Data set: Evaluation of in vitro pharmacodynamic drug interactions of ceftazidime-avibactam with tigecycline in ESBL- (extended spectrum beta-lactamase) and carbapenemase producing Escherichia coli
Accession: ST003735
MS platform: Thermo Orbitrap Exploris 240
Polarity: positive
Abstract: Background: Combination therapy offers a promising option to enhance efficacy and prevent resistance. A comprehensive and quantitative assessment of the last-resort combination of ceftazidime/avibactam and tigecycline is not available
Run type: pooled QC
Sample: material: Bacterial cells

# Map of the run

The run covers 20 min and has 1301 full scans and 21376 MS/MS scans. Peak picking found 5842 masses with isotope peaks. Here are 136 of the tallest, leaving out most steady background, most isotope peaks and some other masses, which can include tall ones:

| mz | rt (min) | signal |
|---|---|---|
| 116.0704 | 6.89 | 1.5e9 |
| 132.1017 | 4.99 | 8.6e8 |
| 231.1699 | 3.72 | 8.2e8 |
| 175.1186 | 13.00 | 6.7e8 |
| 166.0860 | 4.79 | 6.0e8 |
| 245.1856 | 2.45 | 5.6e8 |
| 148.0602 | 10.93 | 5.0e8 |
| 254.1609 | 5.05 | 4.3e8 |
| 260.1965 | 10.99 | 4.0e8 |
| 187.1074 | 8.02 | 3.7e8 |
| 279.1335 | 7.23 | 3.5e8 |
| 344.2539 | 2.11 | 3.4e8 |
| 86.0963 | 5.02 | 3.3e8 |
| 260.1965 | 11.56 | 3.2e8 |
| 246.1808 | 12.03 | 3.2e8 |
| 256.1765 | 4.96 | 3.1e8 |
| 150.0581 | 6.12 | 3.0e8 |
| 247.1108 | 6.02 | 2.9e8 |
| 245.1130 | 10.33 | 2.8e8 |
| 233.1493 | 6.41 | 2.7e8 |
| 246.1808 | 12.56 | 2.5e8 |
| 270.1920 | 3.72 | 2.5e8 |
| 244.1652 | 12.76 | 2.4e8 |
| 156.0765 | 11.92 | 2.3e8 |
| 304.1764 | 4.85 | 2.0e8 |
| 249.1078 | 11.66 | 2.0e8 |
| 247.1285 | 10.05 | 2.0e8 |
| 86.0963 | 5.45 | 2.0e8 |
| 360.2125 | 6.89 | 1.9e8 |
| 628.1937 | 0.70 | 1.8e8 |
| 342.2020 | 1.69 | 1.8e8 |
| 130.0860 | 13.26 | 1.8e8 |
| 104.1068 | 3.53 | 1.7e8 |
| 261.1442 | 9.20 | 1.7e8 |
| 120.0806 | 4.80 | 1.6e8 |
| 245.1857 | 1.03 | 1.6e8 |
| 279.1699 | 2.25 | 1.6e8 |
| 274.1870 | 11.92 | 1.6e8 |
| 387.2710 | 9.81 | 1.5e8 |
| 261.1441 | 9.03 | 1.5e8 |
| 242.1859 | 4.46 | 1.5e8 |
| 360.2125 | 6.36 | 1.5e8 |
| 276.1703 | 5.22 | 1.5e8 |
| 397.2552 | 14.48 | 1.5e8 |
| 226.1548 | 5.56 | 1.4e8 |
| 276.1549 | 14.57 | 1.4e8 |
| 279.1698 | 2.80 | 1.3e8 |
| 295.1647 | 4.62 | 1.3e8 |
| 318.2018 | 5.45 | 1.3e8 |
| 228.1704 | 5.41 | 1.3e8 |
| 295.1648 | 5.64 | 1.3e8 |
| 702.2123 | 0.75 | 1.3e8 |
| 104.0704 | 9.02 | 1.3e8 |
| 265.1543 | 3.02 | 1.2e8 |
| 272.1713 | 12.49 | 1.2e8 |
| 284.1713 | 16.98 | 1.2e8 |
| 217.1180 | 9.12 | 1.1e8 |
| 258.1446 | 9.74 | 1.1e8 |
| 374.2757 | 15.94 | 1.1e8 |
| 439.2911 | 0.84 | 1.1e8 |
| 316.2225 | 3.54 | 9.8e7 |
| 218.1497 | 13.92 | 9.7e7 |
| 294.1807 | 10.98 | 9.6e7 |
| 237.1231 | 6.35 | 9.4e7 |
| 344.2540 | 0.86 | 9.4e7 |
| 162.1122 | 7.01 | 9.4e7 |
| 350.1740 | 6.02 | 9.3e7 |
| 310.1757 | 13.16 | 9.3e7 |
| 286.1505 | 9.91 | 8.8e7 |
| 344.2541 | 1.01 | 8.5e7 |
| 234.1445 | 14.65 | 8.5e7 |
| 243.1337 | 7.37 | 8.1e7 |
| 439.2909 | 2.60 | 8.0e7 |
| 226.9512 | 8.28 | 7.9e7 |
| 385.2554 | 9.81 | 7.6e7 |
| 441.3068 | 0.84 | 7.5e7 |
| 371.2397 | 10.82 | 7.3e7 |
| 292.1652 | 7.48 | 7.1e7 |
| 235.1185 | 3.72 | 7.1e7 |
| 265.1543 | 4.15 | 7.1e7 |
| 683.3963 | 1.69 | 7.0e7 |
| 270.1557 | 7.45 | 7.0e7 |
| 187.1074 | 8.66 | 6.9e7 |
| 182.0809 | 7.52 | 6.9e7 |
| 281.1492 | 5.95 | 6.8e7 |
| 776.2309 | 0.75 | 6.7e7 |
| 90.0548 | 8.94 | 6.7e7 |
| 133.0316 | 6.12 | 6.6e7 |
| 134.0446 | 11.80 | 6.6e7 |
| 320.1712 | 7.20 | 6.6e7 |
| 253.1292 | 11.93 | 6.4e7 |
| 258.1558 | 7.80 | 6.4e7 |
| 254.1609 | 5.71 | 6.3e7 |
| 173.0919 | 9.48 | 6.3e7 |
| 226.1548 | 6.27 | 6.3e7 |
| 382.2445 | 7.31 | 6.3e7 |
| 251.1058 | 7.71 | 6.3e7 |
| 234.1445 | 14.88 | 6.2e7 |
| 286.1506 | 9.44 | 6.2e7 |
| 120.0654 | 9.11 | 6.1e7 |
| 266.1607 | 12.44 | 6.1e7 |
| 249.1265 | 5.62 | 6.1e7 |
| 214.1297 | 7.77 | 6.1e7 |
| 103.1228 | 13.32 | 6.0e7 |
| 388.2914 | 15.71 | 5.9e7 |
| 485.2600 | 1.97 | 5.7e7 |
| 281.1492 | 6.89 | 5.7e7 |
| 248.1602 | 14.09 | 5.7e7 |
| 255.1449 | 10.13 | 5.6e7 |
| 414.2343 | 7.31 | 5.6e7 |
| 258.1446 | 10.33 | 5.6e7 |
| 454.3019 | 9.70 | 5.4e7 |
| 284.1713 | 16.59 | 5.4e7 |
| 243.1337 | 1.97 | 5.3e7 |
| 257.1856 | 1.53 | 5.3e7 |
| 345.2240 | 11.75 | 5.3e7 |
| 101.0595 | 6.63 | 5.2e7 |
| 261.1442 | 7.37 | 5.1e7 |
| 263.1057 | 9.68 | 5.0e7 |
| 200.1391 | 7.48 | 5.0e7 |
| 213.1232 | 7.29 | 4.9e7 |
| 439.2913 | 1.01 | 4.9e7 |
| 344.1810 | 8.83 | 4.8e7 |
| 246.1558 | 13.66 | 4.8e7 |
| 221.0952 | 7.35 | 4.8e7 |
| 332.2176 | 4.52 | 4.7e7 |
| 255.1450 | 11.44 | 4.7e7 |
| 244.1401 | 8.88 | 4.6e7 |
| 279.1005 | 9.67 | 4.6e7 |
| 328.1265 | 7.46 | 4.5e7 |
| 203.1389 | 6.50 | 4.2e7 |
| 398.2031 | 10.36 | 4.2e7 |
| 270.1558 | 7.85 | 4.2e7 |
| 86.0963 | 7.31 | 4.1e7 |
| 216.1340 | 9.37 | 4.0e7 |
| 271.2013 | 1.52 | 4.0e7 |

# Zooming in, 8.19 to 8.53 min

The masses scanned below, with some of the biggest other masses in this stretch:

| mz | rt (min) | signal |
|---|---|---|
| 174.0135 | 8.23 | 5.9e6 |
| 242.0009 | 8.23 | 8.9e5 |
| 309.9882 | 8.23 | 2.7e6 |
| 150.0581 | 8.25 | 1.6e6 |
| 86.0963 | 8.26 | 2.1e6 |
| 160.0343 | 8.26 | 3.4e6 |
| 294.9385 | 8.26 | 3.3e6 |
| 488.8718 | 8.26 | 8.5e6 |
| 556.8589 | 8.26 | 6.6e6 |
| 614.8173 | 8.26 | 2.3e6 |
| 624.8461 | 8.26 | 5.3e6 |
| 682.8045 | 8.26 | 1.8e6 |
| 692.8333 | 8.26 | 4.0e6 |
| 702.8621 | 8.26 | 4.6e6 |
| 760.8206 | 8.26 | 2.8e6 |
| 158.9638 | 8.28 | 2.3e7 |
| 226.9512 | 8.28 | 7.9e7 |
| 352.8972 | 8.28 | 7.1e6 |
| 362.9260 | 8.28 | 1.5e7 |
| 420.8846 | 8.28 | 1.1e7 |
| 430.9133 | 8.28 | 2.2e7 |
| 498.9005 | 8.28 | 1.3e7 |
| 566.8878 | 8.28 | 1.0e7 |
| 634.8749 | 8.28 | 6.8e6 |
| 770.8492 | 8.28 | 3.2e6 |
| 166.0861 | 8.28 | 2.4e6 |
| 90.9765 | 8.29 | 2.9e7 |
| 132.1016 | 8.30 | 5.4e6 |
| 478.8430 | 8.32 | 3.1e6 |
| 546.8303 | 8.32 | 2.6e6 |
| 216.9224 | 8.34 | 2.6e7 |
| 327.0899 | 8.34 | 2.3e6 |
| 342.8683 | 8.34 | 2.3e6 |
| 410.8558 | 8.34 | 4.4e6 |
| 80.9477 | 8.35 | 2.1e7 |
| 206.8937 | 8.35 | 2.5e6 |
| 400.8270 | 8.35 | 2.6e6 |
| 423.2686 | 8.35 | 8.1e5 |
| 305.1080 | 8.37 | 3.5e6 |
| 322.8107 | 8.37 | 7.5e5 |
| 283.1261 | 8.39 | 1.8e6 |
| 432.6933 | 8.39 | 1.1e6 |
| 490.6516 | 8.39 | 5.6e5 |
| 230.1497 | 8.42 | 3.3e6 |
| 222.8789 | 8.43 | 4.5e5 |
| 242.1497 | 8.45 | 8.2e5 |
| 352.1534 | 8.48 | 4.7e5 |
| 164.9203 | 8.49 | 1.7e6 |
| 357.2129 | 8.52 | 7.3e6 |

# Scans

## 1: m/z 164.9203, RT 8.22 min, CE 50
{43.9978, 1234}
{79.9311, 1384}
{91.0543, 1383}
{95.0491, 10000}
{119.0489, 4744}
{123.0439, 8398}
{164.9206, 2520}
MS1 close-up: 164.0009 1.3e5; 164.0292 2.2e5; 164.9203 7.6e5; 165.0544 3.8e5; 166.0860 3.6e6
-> Formula: undetermined. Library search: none.

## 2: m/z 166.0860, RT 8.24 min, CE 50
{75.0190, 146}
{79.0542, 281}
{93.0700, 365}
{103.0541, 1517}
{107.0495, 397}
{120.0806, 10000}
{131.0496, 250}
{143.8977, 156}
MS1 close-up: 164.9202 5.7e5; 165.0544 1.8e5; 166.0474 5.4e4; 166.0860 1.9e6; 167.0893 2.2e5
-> Putatively Phenylalanine (C9H11NO2, [M+H]+): NC(Cc1ccccc1)C(=O)O.
Fragment ions: 131.0496 C9H7O+ loss of H2O + NH3; 120.0806 C8H10N+ loss of CH2O2; 107.0495 C7H7O+ loss of C2H5NO; 103.0541 C8H7+ loss of CH5NO2; 93.0700 C7H9+ loss of C2H3NO2; 79.0542 C6H7+ loss of C3H5NO2

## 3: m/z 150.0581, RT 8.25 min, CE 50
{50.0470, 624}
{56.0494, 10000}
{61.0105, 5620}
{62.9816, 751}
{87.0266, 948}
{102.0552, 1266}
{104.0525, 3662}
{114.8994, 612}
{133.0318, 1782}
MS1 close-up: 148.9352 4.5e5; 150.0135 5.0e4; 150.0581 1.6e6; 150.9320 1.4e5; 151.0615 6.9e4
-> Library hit: Methionine; C5H11NO2S; [M+H]+; S(C)CCC(N)C(=O)O.
Fragment ions: 133.0318 C5H9O2S+ loss of NH3; 104.0525 C4H10NS+ loss of CH2O2; 102.0552 C4H8NO2+ loss of CH4S; 87.0266 C4H7S+ loss of CH5NO2; 61.0105 C2H5S+ loss of C3H7NO2; 56.0494 C3H6N+ loss of C2H6O2S

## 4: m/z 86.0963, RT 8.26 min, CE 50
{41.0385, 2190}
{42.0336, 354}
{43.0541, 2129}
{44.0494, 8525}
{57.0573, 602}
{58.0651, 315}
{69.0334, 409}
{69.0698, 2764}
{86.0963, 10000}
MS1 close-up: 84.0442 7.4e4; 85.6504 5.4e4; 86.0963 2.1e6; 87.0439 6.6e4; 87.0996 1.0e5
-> Composition C5H12N+; not identified further. Possibly formed in the source.
Fragment ions: 86.0963 C5H12N+ precursor; 69.0698 C5H9+ loss of NH3; 44.0494 C2H6N+ loss of C3H6; 43.0541 C3H7+ loss of C2H5N; 42.0336 C2H4N+ loss of C3H8; 41.0385 C3H5+ loss of C2H7N

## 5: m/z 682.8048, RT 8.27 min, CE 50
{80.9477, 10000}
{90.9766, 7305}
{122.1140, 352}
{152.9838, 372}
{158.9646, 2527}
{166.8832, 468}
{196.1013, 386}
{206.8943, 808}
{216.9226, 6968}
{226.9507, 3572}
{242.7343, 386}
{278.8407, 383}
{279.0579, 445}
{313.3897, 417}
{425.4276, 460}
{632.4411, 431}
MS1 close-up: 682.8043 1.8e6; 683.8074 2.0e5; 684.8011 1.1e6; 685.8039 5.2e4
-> Likely inorganic or metal-containing ion.

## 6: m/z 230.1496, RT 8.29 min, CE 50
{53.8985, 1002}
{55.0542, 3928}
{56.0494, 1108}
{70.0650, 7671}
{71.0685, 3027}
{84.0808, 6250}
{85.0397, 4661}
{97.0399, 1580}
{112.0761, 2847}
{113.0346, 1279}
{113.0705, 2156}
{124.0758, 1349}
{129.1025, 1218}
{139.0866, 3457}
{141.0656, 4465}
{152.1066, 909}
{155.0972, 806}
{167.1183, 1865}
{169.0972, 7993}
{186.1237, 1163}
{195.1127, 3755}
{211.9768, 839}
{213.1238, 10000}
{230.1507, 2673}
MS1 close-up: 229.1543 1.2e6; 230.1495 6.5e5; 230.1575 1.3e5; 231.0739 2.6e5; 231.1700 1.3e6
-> C10H20N3O3+; most likely C10H19N3O3 as [M+H]+. No structure assigned.
Ranked candidates for C10H19N3O3 [M+H]+: 13% CC(O)C1NC(=O)C(CCCCN)NC1=O (in silico); 87% none of these
Fragment ions: 230.1507 C10H20N3O3+ precursor; 213.1238 C10H17N2O3+ loss of NH3; 195.1127 C10H15N2O2+ loss of H2O + NH3; 186.1237 C8H16N3O2+ loss of C2H4O; 169.0972 C8H13N2O2+ loss of C2H7NO; 167.1183 C9H15N2O+ loss of CH5NO2; 152.1066 C9H14NO+ loss of CH6N2O2; 141.0656 C6H9N2O2+ loss of C4H11NO; 139.0866 C7H11N2O+ loss of C3H9NO2; 129.1025 C6H13N2O+; 124.0758 C7H10NO+; 113.0705 C5H9N2O+; 113.0346 C4H5N2O2+; 112.0761 C6H10NO+; 97.0399 C4H5N2O+; 85.0397 C3H5N2O+; 84.0808 C5H10N+; 70.0650 C4H8N+; 56.0494 C3H6N+; 55.0542 C4H7+

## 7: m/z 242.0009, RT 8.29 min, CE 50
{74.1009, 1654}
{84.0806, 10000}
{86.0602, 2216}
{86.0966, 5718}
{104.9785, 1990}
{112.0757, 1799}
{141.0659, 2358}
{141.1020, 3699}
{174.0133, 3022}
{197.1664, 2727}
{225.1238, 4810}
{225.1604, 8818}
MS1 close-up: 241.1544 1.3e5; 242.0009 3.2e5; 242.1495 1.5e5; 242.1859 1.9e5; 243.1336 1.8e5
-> Formula: undetermined. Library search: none. The spectrum may be mixed.

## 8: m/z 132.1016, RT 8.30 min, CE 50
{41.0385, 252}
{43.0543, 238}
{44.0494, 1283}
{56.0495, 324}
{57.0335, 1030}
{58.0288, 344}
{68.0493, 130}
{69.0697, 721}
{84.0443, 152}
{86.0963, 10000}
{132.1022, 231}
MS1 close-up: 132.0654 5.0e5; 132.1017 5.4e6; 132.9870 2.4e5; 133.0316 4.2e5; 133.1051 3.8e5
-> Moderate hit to Leucine, NC(CC(C)C)C(=O)O; C6H13NO2 as [M+H]+. The formula is firmer than the structure. The spectrum does not separate it from Norleucine (CCCCC(N)C(=O)O).
Fragment ions: 132.1022 C6H14NO2+ precursor; 86.0963 C5H12N+ loss of CH2O2; 69.0697 C5H9+ loss of CH5NO2; 44.0494 C2H6N+ loss of C4H8O2; 43.0543 C3H7+ loss of C3H7NO2; 41.0385 C3H5+ loss of C3H9NO2

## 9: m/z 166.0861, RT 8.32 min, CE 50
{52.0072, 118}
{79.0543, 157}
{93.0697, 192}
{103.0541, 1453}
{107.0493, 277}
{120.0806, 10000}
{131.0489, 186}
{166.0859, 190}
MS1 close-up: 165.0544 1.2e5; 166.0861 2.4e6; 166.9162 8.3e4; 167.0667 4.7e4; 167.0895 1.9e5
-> Neutral formula C9H11NO2 ([M+H]+); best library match Phenylalanine, SMILES c1ccccc1CC(N)C(=O)O. Regioisomers cannot be ruled out by MS2.
Fragment ions: 166.0859 C9H12NO2+ precursor; 131.0489 C9H7O+ loss of H2O + NH3; 120.0806 C8H10N+ loss of CH2O2; 107.0493 C7H7O+ loss of C2H5NO; 103.0541 C8H7+ loss of CH5NO2; 93.0697 C7H9+ loss of C2H3NO2; 79.0543 C6H7+ loss of C3H5NO2

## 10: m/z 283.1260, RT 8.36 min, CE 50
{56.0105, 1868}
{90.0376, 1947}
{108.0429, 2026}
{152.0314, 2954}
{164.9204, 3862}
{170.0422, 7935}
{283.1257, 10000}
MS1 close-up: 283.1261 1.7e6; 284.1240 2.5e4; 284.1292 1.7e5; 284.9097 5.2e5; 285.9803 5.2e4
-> C11H20N2NaO5+; most likely C11H20N2O5 as [M+Na]+. No structure assigned.
Fragment ions: 283.1257 C11H20N2NaO5+ precursor; 170.0422 C5H9NNaO4+; 152.0314 C5H7NNaO3+

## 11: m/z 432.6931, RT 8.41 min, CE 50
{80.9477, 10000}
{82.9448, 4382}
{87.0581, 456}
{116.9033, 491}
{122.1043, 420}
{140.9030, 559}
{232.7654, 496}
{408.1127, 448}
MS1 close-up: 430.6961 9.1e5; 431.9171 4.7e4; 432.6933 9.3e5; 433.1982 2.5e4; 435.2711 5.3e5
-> Likely inorganic or metal-containing ion.

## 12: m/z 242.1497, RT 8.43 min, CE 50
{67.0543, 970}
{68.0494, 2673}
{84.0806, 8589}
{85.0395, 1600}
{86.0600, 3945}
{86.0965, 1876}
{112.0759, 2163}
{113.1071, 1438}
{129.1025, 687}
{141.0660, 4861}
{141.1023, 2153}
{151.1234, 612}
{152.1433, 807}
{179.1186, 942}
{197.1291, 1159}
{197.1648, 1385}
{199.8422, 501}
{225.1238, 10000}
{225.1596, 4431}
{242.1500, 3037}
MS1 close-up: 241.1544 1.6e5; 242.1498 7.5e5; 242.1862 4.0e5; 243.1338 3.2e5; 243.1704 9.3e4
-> C11H20N3O3+; most likely C11H19N3O3 as [M+H]+. No structure assigned. Class: Carboxylic acids and derivatives.
Ranked candidates for C11H19N3O3 [M+H]+: 12% NCCCCC1NC(=O)C2CC(O)CN2C1=O (in silico); 88% none of these
Fragment ions: 242.1500 C11H20N3O3+ precursor; 225.1238 C11H17N2O3+ loss of NH3; 197.1291 C10H17N2O2+ loss of CH3NO; 179.1186 C10H15N2O+ loss of CH5NO2; 152.1433 C10H18N+ loss of CH2N2O3; 151.1234 C9H15N2+ loss of C2H5NO3; 141.1023 C7H13N2O+; 141.0660 C6H9N2O2+; 129.1025 C6H13N2O+; 113.1071 C6H13N2+; 112.0759 C6H10NO+; 86.0965 C5H12N+; 86.0600 C4H8NO+; 85.0395 C3H5N2O+; 84.0806 C5H10N+; 68.0494 C4H6N+; 67.0543 C5H7+

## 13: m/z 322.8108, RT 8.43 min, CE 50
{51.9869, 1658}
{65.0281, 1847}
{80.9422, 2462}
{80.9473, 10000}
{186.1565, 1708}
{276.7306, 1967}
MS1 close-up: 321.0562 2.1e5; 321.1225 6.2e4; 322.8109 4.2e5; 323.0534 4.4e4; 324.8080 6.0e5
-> Likely inorganic or metal-containing ion.

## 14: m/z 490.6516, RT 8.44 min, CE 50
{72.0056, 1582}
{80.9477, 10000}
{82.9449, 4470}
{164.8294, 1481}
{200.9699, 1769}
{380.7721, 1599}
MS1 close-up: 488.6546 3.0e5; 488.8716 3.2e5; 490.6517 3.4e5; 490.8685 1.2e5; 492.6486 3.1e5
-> Likely inorganic or metal-containing ion.

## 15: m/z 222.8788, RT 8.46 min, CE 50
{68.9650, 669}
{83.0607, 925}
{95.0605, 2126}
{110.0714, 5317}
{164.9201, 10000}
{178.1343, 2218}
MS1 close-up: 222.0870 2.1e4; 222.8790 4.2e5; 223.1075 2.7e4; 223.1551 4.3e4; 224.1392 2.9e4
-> Formula: undetermined. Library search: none.

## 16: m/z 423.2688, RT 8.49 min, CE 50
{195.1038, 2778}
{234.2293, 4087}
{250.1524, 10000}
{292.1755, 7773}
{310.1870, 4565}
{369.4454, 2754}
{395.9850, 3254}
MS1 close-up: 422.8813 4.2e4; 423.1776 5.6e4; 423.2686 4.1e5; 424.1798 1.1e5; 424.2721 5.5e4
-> C18H36N6NaO4+; most likely C18H36N6O4 as [M+Na]+. No structure assigned. A better scan would help confirm this.
Fragment ions: 310.1870 C14H24N5O3+; 250.1524 C11H21N3NaO2+; 234.2293 C10H28N5O+; 195.1038 C14H13N+•

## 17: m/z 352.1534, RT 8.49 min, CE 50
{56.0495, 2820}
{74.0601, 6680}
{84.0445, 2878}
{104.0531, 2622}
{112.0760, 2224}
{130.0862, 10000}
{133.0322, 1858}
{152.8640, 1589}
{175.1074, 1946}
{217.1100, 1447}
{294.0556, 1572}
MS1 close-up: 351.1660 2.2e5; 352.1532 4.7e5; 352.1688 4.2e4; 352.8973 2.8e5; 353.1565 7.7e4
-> C13H26N3O6S+; most likely C13H25N3O6S as [M+H]+. No structure assigned.
Ranked candidates for C13H25N3O6S [M+H]+: 49% Thr-Thr-Met, CSCCC(NC(=O)C(NC(=O)C(N)C(C)O)C(C)O)C(=O)O; 51% none of these
Fragment ions: 175.1074 C7H15N2O3+; 133.0322 C5H9O2S+; 130.0862 C6H12NO2+; 112.0760 C6H10NO+; 104.0531 C4H10NS+; 84.0445 C4H6NO+; 74.0601 C3H8NO+; 56.0495 C3H6N+

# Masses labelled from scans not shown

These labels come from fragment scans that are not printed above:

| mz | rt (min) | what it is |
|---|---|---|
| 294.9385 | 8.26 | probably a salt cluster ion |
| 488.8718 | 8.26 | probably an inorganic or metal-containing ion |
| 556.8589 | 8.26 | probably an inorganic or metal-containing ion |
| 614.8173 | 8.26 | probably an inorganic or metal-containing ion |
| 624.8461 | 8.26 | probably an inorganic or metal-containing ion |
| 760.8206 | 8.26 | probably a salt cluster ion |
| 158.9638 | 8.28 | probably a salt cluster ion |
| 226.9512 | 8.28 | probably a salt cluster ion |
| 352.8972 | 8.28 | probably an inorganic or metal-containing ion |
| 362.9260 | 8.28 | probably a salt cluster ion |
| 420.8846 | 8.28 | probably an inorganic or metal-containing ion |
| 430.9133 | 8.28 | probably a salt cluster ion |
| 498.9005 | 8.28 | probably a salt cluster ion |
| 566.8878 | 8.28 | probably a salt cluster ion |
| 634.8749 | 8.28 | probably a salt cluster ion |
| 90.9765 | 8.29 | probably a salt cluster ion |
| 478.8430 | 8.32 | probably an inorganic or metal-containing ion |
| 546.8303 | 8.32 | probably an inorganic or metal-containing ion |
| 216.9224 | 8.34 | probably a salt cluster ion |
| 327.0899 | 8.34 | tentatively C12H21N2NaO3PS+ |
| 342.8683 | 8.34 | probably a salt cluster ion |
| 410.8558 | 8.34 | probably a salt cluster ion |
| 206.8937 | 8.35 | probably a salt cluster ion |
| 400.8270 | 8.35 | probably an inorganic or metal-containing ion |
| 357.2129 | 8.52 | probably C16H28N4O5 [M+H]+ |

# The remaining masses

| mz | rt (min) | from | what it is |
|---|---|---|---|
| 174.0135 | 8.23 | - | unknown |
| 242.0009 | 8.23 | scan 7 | unknown |
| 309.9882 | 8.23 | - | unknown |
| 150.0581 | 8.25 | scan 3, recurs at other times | putatively Methionine, C5H11NO2S [M+H]+ (perhaps background, or a peak's tail) |
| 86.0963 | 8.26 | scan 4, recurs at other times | C5H12N+ (perhaps background, or a peak's tail) |
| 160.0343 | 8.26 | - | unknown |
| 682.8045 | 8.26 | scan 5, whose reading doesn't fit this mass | unknown |
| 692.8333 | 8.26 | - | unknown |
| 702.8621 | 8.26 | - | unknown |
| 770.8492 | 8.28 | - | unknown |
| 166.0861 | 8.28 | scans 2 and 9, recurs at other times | putatively Phenylalanine, C9H11NO2 [M+H]+ (perhaps background, or a peak's tail) |
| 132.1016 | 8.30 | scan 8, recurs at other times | tentatively Leucine or an isomer, C6H13NO2 [M+H]+ (perhaps background, or a peak's tail) |
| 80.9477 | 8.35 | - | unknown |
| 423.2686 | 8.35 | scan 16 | probably C18H36N6O4 [M+Na]+ |
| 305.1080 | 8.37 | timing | probably [M+2Na-H]+ of the molecule that gives 283.1261 (C11H20N2O5) |
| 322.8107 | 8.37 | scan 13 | probably an inorganic or metal-containing ion |
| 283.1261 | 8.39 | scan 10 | probably C11H20N2O5 [M+Na]+ |
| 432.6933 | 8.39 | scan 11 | probably an inorganic or metal-containing ion |
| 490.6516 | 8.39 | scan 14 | probably an inorganic or metal-containing ion |
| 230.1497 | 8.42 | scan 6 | probably C10H19N3O3 [M+H]+ |
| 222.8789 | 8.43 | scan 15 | unknown |
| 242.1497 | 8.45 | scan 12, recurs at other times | probably C11H19N3O3 [M+H]+ (perhaps background, or a peak's tail) |
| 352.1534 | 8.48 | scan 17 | probably C13H25N3O6S [M+H]+ |
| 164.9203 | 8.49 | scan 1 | unknown |

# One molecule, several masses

- At 8.39 min, 2 masses probably come from one molecule, C11H20N2O5: 283.1261 [M+Na]+ and 305.1080 [M+2Na-H]+.